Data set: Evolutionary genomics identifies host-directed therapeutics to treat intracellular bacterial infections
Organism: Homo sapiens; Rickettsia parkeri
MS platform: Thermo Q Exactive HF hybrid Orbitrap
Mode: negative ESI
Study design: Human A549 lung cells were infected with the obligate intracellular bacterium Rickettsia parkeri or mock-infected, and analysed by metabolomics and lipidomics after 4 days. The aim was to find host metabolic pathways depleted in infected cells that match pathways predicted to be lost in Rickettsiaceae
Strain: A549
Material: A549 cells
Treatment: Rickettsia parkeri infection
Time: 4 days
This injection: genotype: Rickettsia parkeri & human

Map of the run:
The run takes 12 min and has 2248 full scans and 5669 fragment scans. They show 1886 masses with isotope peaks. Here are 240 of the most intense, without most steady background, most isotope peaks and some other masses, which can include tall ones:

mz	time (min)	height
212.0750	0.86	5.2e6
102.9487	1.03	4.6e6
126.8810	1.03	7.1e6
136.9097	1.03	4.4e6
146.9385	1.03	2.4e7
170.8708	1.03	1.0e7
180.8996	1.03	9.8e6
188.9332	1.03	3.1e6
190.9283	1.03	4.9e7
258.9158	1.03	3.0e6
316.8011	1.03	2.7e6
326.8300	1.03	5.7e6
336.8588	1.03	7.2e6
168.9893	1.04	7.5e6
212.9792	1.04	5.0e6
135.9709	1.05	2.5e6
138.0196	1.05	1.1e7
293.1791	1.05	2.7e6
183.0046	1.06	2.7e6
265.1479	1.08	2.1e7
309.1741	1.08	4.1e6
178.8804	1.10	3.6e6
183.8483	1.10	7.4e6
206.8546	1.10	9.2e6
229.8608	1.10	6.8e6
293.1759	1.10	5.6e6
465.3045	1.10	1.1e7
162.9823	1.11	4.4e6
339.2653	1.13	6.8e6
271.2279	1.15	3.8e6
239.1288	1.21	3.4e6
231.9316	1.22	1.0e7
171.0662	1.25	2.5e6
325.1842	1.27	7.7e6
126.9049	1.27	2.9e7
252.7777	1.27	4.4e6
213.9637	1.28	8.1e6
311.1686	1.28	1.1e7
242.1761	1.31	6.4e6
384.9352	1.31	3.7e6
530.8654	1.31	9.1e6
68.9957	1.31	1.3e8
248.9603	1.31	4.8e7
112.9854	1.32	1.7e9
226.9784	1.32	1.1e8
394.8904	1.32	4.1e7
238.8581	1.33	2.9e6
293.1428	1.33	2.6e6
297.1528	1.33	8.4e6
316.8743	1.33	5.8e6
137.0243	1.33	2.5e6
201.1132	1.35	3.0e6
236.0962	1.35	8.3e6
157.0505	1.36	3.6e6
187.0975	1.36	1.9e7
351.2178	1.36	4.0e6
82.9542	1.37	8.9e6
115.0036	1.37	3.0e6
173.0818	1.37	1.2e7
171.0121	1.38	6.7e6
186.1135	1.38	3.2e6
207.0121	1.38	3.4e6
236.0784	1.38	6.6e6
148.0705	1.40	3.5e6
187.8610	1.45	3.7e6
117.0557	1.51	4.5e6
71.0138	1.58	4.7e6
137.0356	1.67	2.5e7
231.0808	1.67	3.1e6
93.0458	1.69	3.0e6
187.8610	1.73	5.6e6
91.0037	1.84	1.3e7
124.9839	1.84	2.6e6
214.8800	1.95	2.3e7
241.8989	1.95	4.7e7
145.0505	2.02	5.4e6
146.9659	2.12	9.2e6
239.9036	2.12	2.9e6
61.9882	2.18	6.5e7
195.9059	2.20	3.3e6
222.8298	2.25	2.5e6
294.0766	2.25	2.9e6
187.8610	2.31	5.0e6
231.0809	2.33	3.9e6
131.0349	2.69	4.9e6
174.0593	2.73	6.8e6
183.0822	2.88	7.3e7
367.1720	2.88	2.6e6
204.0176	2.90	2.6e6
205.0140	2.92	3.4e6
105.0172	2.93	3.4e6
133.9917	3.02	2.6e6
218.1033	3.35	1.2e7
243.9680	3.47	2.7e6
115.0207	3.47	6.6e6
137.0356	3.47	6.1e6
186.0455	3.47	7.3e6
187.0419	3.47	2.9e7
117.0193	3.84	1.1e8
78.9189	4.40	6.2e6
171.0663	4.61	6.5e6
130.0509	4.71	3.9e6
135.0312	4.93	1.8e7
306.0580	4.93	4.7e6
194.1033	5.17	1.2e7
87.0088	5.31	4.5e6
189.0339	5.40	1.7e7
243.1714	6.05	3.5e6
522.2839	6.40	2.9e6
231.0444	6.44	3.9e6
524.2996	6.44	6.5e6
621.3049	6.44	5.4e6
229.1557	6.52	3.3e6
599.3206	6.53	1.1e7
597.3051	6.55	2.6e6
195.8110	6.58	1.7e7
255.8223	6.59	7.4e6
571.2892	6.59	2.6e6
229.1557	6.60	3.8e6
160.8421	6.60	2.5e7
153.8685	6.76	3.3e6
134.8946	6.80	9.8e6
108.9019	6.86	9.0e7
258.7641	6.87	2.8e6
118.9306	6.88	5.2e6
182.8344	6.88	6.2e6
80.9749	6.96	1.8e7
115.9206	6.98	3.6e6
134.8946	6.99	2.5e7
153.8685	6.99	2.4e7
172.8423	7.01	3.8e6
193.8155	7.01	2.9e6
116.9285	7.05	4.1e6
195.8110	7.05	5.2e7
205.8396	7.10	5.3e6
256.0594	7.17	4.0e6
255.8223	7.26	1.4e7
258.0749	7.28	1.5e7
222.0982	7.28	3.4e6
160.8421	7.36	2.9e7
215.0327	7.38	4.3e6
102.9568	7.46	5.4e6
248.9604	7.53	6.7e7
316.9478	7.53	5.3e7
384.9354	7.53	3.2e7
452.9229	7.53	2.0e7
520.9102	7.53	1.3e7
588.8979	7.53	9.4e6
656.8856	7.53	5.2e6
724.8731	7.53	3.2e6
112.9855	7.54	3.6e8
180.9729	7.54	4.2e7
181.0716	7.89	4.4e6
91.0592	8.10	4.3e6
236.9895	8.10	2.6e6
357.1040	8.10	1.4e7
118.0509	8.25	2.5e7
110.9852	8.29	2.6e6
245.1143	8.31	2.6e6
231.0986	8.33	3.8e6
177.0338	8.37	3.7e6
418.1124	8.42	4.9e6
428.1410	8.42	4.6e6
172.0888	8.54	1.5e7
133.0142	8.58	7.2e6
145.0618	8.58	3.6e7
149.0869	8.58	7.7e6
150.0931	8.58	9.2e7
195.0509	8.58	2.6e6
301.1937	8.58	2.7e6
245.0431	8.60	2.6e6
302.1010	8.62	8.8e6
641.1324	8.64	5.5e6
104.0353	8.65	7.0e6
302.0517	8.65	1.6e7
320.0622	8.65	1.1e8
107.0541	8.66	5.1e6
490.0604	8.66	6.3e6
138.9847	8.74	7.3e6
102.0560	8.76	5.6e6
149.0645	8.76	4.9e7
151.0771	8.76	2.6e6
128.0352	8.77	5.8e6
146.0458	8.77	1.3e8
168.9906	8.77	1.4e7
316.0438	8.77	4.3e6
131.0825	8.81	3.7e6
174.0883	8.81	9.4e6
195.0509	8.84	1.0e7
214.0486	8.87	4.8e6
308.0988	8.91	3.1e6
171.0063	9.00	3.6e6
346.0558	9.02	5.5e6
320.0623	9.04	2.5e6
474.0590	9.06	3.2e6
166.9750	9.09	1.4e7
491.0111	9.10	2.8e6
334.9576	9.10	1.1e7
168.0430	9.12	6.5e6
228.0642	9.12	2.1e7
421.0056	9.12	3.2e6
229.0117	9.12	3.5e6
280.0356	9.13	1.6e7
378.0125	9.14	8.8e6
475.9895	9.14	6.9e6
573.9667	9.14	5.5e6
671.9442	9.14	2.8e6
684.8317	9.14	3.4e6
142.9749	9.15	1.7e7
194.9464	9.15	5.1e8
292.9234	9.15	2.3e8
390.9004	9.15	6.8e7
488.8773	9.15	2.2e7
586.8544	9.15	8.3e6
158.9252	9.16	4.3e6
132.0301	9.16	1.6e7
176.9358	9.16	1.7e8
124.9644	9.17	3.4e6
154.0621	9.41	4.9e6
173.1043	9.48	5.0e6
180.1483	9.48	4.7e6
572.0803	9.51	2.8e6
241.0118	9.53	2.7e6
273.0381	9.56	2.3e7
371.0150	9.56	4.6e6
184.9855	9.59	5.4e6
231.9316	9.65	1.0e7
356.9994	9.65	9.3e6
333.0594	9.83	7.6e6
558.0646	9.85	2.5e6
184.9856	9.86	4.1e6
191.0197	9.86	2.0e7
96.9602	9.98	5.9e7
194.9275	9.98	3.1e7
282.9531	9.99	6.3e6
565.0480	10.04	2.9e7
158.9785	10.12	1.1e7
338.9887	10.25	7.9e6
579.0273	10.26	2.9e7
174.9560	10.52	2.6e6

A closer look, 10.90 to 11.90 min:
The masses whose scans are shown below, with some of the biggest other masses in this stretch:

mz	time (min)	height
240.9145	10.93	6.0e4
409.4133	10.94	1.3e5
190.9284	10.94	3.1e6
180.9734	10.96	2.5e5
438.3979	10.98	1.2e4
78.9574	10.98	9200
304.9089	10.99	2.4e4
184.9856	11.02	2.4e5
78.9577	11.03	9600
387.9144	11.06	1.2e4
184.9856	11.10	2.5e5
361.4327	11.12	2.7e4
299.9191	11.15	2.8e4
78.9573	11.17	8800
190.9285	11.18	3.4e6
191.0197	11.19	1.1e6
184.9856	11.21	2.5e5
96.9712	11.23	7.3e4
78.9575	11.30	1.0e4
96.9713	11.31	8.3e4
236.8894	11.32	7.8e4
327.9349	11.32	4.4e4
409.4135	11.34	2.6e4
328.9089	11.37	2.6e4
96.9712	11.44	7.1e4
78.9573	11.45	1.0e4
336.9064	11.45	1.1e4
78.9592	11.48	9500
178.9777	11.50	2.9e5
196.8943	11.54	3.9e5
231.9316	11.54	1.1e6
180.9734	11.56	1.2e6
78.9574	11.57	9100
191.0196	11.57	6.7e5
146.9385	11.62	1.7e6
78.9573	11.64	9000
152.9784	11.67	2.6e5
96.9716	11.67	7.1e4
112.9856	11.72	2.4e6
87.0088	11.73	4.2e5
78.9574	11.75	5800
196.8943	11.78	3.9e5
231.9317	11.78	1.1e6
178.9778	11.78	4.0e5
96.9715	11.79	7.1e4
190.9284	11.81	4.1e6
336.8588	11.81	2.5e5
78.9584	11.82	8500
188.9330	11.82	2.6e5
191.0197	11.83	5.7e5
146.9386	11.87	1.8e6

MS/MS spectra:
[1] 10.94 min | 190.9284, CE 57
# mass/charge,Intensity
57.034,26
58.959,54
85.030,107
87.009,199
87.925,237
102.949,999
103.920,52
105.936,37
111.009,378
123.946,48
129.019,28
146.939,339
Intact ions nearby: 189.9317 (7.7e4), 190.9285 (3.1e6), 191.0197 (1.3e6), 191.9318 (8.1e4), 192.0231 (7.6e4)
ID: Reads as inorganic or metal-containing ion.

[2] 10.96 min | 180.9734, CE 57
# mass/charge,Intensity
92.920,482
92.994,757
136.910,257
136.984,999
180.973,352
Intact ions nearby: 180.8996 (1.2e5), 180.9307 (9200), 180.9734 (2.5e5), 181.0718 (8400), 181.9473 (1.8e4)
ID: Reads as inorganic or metal-containing ion.

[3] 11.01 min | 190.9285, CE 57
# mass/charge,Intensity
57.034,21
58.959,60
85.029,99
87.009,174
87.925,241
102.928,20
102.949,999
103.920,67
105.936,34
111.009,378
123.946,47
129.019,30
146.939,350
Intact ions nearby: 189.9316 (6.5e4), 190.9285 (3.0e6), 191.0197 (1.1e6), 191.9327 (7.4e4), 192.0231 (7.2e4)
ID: Reads as inorganic or metal-containing ion.

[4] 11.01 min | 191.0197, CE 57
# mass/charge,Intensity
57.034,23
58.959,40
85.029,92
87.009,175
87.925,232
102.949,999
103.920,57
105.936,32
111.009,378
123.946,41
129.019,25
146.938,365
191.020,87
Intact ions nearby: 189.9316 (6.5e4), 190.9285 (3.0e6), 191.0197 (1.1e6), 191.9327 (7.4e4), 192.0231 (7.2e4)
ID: Ion formula C6H7O7-; adduct and structure open. Much of the strong signal is not assigned to this ion. The spectrum may be mixed.

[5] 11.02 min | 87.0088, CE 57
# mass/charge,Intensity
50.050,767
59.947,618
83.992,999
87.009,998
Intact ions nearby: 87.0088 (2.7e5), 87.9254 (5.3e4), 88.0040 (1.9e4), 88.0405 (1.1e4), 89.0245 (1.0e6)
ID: Ion formula C3H3O3-; adduct and structure open. Much of the strong signal is not assigned to this ion.

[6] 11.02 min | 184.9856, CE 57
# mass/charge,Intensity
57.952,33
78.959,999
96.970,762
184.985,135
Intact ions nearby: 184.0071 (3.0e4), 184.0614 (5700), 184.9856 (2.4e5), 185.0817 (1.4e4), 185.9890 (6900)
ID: C3H6O7P-; most likely C3H7O7P as [M-H]-. No structure assigned.
Peaks:
- m/z 78.959 O3P-
- m/z 96.970 H2O4P-
- m/z 184.985 C3H6O7P- (precursor)
Possible structures for C3H7O7P [M-H]- (probability):
- 3-phosphoglyceric acid, O=C(O)C(O)COP(=O)(O)O, p=21%
- 2-phosphoglyceric acid, O=C(O)C(CO)OP(=O)(O)O, p=9%
- none of these, p=70%

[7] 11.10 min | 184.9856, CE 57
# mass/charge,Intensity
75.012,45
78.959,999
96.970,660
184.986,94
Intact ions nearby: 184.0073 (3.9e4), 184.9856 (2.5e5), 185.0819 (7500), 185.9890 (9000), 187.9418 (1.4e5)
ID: C3H6O7P-; most likely C3H7O7P as [M-H]-. No structure assigned.
Peaks:
- m/z 78.959 O3P-
- m/z 96.970 H2O4P-
- m/z 184.986 C3H6O7P- (precursor)
Possible structures for C3H7O7P [M-H]- (probability):
- 3-phosphoglyceric acid, O=C(O)C(O)COP(=O)(O)O, p=21%
- 2-phosphoglyceric acid, O=C(O)C(CO)OP(=O)(O)O, p=13%
- none of these, p=66%

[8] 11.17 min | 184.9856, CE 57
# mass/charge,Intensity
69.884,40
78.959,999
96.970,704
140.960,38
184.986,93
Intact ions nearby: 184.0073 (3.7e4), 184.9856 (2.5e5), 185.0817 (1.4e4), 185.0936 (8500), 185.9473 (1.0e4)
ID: C3H6O7P-; most likely C3H7O7P as [M-H]-. No structure assigned.
Peaks:
- m/z 78.959 O3P-
- m/z 96.970 H2O4P-
- m/z 184.986 C3H6O7P- (precursor)

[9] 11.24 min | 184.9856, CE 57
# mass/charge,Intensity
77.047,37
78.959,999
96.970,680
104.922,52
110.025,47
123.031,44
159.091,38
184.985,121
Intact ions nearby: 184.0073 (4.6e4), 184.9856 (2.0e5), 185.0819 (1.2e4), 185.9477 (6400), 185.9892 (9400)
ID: C3H6O7P-; most likely C3H7O7P as [M-H]-. No structure assigned.
Peaks:
- m/z 78.959 O3P-
- m/z 96.970 H2O4P-
- m/z 184.985 C3H6O7P- (precursor)

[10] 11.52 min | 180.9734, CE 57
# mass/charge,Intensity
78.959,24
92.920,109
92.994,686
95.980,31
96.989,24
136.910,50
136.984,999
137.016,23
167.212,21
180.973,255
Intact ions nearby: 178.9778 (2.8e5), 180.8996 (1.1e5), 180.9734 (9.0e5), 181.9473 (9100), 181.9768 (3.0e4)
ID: Reads as inorganic or metal-containing ion.

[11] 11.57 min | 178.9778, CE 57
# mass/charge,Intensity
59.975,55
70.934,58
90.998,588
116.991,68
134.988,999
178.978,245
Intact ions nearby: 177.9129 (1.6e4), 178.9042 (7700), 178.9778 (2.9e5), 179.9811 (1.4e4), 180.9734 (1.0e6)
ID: Reads as inorganic or metal-containing ion. This scan alone may not settle the call.

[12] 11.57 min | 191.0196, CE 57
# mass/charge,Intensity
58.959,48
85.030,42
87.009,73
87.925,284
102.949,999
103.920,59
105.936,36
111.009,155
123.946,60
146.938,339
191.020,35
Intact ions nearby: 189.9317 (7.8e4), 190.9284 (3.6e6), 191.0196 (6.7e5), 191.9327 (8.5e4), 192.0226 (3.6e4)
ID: Ion formula C6H7O7-; adduct and structure open. Much of the strong signal is not assigned to this ion. The spectrum may be mixed.

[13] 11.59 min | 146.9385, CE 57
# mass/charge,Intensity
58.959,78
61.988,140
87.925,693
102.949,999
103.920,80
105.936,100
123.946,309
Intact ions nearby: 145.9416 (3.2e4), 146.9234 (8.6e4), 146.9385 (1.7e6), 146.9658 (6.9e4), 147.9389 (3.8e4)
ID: Reads as inorganic or metal-containing ion.

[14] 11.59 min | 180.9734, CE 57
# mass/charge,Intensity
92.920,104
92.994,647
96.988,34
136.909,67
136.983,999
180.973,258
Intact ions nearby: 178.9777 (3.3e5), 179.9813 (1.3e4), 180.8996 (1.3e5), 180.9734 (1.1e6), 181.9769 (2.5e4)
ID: Reads as inorganic or metal-containing ion.

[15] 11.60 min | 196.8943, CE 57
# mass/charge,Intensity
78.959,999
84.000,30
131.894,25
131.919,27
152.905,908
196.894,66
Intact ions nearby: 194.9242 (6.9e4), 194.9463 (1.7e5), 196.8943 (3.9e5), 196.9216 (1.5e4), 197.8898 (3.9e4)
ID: Reads as inorganic or metal-containing ion. This scan alone may not settle the call.

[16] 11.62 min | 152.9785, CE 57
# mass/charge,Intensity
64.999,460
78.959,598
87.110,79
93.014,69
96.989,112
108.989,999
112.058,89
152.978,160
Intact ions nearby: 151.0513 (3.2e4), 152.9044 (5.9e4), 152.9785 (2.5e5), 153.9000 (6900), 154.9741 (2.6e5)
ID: Reads as inorganic or metal-containing ion. This scan alone may not settle the call.

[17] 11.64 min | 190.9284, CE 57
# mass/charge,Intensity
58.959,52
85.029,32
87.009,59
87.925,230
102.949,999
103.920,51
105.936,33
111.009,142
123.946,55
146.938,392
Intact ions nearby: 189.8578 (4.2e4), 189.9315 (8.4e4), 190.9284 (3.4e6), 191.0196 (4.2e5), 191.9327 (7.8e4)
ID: Reads as inorganic or metal-containing ion.

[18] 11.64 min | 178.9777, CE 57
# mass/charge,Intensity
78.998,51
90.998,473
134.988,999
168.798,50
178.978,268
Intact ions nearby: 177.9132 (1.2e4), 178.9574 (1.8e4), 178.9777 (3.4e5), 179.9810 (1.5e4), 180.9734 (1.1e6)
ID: Reads as inorganic or metal-containing ion. This scan alone may not settle the call.

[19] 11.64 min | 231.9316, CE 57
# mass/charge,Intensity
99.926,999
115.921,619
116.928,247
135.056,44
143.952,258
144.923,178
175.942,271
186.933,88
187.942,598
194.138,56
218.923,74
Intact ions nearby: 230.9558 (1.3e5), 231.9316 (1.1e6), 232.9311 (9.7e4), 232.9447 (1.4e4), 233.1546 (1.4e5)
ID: Reads as inorganic or metal-containing ion.

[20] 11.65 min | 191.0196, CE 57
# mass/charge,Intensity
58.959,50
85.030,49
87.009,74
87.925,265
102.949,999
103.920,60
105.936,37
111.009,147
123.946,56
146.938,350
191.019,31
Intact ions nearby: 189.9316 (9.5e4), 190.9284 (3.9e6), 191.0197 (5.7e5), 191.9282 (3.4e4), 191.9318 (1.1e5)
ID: Ion formula C6H7O7-; adduct and structure open. Much of the strong signal is not assigned to this ion. The spectrum may be mixed.

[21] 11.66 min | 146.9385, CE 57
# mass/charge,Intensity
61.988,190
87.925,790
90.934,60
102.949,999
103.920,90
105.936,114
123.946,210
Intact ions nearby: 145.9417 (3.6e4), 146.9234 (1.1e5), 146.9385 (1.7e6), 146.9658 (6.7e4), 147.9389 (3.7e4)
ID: Reads as inorganic or metal-containing ion.

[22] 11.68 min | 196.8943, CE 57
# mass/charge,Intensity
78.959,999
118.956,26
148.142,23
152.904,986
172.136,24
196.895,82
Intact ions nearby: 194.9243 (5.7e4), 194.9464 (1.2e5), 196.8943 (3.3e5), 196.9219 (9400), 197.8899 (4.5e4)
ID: Reads as inorganic or metal-containing ion.

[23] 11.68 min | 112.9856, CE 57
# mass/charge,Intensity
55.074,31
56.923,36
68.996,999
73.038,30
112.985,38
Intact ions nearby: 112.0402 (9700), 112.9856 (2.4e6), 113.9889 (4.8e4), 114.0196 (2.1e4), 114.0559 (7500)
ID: [M-H]- of C2HF3O2; best candidate, uncertain: Trifluoroacetic acid, O=C(O)C(F)(F)F. Likely class: Carboxylic acids and derivatives.
Peaks:
- m/z 68.996 CF3-
- m/z 112.985 C2F3O2- (precursor)
Possible structures for C2HF3O2 [M-H]- (probability):
- Trifluoroacetic acid, O=C(O)C(F)(F)F, p=53%
- 2,2-difluoro-2-hydroxyacetyl fluoride, O=C(F)C(O)(F)F, p=10%
- 3,3,4-trifluorodioxetane, FC1OOC1(F)F, p=4%
- none of these, p=33%

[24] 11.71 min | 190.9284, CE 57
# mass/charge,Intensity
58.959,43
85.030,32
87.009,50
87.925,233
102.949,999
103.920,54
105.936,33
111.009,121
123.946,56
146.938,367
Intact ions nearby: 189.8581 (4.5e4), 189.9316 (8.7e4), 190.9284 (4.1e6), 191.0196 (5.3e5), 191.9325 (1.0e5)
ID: Reads as inorganic or metal-containing ion.

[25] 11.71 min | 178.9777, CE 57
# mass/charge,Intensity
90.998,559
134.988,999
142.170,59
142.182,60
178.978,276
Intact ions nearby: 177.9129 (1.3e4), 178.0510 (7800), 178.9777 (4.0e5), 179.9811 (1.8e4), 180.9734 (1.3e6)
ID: Reads as inorganic or metal-containing ion. This scan alone may not settle the call.

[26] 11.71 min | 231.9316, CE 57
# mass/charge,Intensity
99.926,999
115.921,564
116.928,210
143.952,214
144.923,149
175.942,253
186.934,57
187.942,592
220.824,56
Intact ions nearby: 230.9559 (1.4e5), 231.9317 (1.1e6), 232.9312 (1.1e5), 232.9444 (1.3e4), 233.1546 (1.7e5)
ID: Reads as inorganic or metal-containing ion.

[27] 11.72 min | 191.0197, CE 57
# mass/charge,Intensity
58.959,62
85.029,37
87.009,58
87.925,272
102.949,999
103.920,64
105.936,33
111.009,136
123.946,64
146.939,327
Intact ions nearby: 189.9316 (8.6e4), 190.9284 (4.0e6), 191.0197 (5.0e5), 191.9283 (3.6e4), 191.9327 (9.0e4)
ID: Ion formula C6H7O7-; adduct and structure open. Much of the strong signal is not assigned to this ion. The spectrum may be mixed.

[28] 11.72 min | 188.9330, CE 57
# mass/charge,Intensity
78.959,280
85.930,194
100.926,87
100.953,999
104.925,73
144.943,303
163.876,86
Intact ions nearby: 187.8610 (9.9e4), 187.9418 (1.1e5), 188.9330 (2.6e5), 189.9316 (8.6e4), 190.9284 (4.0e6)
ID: Reads as inorganic or metal-containing ion.

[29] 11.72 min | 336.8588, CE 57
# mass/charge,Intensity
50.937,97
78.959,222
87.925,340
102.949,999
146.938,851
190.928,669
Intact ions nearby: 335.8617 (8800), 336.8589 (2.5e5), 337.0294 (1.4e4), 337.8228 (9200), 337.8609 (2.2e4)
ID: Reads as inorganic or metal-containing ion.

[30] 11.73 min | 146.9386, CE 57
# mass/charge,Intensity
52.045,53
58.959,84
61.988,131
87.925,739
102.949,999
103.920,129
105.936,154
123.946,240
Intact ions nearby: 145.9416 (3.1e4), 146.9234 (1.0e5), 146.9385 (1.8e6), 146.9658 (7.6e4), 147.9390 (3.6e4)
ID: Reads as inorganic or metal-containing ion.

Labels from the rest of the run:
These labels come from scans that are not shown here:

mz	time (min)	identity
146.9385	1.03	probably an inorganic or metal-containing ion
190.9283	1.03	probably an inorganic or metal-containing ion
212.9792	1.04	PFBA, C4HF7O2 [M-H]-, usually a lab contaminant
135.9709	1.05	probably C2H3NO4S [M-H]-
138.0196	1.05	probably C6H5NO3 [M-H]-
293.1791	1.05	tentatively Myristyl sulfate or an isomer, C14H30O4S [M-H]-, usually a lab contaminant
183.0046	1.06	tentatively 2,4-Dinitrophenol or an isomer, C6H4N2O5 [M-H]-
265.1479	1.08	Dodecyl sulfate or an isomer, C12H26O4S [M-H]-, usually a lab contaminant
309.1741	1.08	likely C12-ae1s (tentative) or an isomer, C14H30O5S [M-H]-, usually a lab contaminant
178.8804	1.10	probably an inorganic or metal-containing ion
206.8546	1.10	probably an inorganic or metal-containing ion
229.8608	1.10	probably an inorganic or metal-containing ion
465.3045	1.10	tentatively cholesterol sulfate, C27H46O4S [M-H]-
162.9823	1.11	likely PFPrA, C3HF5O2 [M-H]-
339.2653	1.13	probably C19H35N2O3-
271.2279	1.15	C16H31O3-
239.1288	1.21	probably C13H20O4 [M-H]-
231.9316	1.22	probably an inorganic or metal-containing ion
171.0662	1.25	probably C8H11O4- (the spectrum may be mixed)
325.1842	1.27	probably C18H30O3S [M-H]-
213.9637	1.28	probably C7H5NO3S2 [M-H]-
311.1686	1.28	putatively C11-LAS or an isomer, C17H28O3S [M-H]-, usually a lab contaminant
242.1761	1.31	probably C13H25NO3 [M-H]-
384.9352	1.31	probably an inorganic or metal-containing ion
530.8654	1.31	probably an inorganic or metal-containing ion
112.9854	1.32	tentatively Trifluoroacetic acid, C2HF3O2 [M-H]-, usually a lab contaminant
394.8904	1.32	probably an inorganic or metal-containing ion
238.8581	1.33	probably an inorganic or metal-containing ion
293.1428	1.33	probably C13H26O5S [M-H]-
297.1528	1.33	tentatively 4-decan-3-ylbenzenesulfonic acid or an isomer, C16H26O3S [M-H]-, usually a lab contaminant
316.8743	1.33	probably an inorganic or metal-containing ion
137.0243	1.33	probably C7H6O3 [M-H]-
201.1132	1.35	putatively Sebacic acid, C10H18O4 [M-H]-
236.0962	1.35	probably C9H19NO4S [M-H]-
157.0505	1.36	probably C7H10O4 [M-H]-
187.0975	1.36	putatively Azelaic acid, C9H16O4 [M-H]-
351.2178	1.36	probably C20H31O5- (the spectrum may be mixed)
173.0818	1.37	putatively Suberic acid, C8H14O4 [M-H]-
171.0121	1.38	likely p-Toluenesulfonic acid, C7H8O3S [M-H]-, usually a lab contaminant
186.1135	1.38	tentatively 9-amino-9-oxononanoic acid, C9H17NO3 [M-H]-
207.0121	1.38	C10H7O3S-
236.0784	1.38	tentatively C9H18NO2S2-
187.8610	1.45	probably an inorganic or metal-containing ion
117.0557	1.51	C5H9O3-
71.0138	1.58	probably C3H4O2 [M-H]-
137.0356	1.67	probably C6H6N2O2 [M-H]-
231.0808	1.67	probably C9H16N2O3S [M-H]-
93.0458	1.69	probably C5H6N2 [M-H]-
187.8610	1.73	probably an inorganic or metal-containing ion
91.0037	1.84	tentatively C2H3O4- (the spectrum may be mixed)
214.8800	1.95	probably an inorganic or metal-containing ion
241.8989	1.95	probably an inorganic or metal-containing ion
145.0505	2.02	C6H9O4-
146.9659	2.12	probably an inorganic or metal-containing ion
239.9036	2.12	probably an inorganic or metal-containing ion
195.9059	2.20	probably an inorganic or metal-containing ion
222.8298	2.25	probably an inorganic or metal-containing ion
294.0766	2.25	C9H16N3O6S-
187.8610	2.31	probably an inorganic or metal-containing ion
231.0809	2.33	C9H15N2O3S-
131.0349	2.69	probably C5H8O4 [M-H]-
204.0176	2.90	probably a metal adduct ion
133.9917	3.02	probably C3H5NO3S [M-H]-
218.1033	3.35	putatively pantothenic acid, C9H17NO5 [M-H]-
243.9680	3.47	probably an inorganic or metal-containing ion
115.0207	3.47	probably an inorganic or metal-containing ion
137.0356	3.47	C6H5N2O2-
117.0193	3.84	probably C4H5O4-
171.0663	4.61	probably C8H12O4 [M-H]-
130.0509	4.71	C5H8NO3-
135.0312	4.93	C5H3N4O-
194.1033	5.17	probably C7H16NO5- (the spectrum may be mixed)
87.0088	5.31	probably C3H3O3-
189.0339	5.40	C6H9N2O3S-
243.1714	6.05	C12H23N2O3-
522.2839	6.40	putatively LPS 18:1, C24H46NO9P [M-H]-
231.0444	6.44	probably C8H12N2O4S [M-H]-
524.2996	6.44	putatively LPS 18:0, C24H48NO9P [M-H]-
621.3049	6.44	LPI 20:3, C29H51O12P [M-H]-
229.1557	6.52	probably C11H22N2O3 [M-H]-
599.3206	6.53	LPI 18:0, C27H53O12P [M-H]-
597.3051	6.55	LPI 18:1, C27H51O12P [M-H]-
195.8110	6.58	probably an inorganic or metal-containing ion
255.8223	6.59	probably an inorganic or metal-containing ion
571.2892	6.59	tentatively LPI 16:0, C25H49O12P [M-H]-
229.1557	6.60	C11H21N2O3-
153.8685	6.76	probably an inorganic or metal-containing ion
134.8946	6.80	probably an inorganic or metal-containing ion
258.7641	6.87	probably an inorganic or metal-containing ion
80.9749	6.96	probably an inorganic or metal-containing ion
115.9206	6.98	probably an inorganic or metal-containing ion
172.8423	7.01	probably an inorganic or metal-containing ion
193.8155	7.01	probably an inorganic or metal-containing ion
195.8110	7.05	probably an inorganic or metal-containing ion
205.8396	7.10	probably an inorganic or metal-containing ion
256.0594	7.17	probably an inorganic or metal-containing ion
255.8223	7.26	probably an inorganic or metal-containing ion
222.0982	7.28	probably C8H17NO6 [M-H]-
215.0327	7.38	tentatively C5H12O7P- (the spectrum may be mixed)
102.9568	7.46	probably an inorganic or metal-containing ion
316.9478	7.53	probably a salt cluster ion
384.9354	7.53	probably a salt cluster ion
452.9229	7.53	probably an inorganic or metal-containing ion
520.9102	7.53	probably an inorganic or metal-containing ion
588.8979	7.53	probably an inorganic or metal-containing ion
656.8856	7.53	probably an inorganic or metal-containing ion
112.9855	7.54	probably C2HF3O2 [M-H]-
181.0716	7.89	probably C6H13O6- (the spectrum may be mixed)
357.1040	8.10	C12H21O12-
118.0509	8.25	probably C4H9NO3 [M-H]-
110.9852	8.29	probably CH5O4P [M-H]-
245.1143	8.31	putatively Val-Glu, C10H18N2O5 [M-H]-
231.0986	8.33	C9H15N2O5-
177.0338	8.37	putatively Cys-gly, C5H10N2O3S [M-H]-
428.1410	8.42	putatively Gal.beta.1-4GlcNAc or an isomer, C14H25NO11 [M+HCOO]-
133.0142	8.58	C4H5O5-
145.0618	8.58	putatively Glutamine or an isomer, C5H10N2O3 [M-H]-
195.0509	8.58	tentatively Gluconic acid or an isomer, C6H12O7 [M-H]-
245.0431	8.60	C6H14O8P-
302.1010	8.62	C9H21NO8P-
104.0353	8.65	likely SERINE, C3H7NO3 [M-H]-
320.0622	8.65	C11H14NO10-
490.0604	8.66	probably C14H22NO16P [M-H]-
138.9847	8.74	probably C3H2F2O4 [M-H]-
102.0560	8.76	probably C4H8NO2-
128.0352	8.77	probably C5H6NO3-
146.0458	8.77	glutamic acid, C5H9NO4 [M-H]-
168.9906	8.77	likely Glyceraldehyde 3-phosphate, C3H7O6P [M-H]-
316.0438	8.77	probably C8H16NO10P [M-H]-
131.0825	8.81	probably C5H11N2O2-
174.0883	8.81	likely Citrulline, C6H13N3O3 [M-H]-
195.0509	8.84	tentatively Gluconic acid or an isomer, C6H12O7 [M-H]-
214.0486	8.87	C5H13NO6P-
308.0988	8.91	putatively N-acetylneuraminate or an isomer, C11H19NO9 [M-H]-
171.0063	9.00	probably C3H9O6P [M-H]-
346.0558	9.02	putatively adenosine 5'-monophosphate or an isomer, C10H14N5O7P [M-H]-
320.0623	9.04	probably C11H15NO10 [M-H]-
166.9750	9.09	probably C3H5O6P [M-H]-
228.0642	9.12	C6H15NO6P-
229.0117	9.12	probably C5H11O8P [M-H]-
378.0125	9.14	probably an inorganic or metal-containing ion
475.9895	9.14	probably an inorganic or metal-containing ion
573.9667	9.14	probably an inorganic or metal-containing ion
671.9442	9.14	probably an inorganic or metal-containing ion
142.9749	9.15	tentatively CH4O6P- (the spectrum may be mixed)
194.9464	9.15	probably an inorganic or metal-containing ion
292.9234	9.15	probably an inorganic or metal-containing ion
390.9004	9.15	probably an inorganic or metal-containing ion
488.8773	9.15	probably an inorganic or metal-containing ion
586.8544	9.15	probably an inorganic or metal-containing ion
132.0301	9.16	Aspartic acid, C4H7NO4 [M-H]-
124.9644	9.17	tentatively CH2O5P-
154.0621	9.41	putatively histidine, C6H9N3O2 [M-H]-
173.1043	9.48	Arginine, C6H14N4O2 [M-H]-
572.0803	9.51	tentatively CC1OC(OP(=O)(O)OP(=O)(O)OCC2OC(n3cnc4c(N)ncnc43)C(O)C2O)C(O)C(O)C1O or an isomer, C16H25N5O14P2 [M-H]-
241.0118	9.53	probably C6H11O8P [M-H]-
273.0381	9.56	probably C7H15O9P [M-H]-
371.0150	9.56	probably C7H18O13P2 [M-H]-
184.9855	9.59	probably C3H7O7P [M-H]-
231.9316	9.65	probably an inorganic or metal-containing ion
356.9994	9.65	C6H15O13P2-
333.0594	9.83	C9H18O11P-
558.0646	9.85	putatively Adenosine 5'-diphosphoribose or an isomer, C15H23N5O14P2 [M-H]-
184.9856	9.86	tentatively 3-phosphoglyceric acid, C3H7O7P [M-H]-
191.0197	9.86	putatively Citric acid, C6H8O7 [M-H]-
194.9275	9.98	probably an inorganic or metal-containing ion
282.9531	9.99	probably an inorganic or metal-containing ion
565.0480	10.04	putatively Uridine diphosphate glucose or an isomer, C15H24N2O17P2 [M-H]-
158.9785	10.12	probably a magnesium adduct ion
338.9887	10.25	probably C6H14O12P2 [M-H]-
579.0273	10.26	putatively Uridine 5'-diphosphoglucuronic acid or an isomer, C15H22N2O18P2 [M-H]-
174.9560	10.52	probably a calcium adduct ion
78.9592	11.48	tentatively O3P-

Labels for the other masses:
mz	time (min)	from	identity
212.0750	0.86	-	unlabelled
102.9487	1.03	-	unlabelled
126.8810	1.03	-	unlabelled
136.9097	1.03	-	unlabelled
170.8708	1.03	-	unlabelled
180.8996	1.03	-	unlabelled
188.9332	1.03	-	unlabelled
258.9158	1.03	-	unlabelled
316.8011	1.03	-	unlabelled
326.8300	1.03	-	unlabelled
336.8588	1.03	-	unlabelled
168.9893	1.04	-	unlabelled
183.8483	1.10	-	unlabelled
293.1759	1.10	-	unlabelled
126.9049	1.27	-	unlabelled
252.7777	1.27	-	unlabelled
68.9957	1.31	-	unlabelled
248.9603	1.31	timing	probably [2M+Na-2H]- of the molecule that gives 112.9854 (tentatively Trifluoroacetic acid), usually a lab contaminant
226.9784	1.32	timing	probably [2M-H]- of the molecule that gives 112.9854 (tentatively Trifluoroacetic acid), usually a lab contaminant
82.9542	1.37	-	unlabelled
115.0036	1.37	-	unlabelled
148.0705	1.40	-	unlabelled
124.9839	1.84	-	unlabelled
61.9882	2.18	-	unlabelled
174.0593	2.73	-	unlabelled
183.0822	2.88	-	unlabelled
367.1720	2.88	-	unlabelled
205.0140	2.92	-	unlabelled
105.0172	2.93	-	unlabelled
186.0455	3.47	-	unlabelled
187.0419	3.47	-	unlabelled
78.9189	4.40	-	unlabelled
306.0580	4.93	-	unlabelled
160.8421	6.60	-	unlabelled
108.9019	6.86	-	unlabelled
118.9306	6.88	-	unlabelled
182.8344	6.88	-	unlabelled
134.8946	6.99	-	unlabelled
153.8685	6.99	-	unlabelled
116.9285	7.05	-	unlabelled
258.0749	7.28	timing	probably [M+Cl]- of the molecule that gives 222.0982 (C8H17NO6)
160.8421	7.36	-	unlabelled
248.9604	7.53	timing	probably [2M+Na-2H]- of the molecule that gives 112.9855 (C2HF3O2)
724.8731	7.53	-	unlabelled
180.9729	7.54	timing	probably [M-H+HCOONa]- of the molecule that gives 112.9855 (C2HF3O2)
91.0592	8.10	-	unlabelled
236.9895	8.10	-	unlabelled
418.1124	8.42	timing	probably [M+Cl]- of the molecule that gives 428.1410 (putatively Gal.beta.1-4GlcNAc or an isomer)
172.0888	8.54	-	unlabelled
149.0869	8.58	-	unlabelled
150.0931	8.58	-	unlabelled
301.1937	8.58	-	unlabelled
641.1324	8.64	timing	probably [2M-H]- of the molecule that gives 320.0622 (C11H15NO10)
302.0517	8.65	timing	probably [M-H-H2O]- of the molecule that gives 320.0622 (C11H15NO10)
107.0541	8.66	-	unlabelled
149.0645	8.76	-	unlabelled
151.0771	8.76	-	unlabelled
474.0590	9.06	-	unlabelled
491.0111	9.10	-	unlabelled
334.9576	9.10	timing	probably [2M-H]- of the molecule that gives 166.9750 (C3H5O6P)
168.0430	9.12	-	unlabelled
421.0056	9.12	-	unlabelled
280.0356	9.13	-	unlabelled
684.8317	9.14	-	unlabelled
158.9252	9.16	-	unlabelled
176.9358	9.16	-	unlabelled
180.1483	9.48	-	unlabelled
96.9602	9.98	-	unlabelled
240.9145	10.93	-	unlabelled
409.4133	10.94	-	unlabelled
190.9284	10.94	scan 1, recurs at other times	probably an inorganic or metal-containing ion (perhaps background, or a peak's tail)
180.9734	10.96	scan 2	probably an inorganic or metal-containing ion
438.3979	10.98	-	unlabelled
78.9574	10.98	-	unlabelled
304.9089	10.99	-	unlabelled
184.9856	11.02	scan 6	probably C3H7O7P [M-H]-
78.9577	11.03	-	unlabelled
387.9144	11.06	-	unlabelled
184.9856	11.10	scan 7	probably C3H7O7P [M-H]-
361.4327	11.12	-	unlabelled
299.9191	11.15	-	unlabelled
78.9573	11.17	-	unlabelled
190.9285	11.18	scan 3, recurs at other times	probably an inorganic or metal-containing ion (perhaps background, or a peak's tail)
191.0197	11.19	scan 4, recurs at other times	probably C6H7O7- (the spectrum may be mixed) (perhaps background, or a peak's tail)
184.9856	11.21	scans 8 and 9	probably C3H7O7P [M-H]-
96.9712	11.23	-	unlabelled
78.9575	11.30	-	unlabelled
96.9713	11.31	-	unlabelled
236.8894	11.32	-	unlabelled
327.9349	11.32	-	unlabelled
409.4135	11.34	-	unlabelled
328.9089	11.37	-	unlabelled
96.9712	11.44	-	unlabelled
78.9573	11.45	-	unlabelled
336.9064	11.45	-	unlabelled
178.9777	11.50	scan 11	probably an inorganic or metal-containing ion
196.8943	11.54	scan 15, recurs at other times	probably an inorganic or metal-containing ion (perhaps background, or a peak's tail)
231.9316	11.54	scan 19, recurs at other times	probably an inorganic or metal-containing ion (perhaps background, or a peak's tail)
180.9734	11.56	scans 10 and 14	probably an inorganic or metal-containing ion
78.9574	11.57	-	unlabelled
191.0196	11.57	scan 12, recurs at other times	probably C6H7O7- (the spectrum may be mixed) (perhaps background, or a peak's tail)
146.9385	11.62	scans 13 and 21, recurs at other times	probably an inorganic or metal-containing ion (perhaps background, or a peak's tail)
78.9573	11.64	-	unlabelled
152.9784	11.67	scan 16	probably an inorganic or metal-containing ion
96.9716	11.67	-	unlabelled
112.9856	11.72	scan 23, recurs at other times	tentatively Trifluoroacetic acid, C2HF3O2 [M-H]-, usually a lab contaminant (perhaps background, or a peak's tail)
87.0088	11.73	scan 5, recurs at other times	probably C3H3O3- (the spectrum may be mixed) (perhaps background, or a peak's tail)
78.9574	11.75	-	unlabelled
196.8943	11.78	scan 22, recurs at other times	probably an inorganic or metal-containing ion (perhaps background, or a peak's tail)
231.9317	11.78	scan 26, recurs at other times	probably an inorganic or metal-containing ion (perhaps background, or a peak's tail)
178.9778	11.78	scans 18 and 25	probably an inorganic or metal-containing ion
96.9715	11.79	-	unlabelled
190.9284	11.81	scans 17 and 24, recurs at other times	probably an inorganic or metal-containing ion (perhaps background, or a peak's tail)
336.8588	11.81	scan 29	probably an inorganic or metal-containing ion
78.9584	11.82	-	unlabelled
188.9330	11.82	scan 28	probably an inorganic or metal-containing ion
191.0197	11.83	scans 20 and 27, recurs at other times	probably C6H7O7- (the spectrum may be mixed) (perhaps background, or a peak's tail)
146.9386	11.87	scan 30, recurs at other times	probably an inorganic or metal-containing ion (perhaps background, or a peak's tail)

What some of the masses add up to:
- At 1.32 min, 3 masses probably come from one molecule, tentatively Trifluoroacetic acid (C2HF3O2), usually a lab contaminant: 112.9854 [M-H]-, 226.9784 [2M-H]- and 248.9603 [2M+Na-2H]-.
- At 7.28 min, 2 masses probably come from one molecule, C8H17NO6: 222.0982 [M-H]- and 258.0749 [M+Cl]-.
- At 7.54 min, 3 masses probably come from one molecule, C2HF3O2: 112.9855 [M-H]-, 180.9729 [M-H+HCOONa]- and 248.9604 [2M+Na-2H]-.
- At 8.42 min, 2 masses probably come from one molecule, putatively Gal.beta.1-4GlcNAc or an isomer (C14H25NO11): 428.1410 [M+HCOO]- and 418.1124 [M+Cl]-.
- At 8.65 min, 3 masses probably come from one molecule, C11H15NO10: 320.0622 [M-H]-, 302.0517 [M-H-H2O]- and 641.1324 [2M-H]-.
- At 9.09 min, 2 masses probably come from one molecule, C3H5O6P: 166.9750 [M-H]- and 334.9576 [2M-H]-.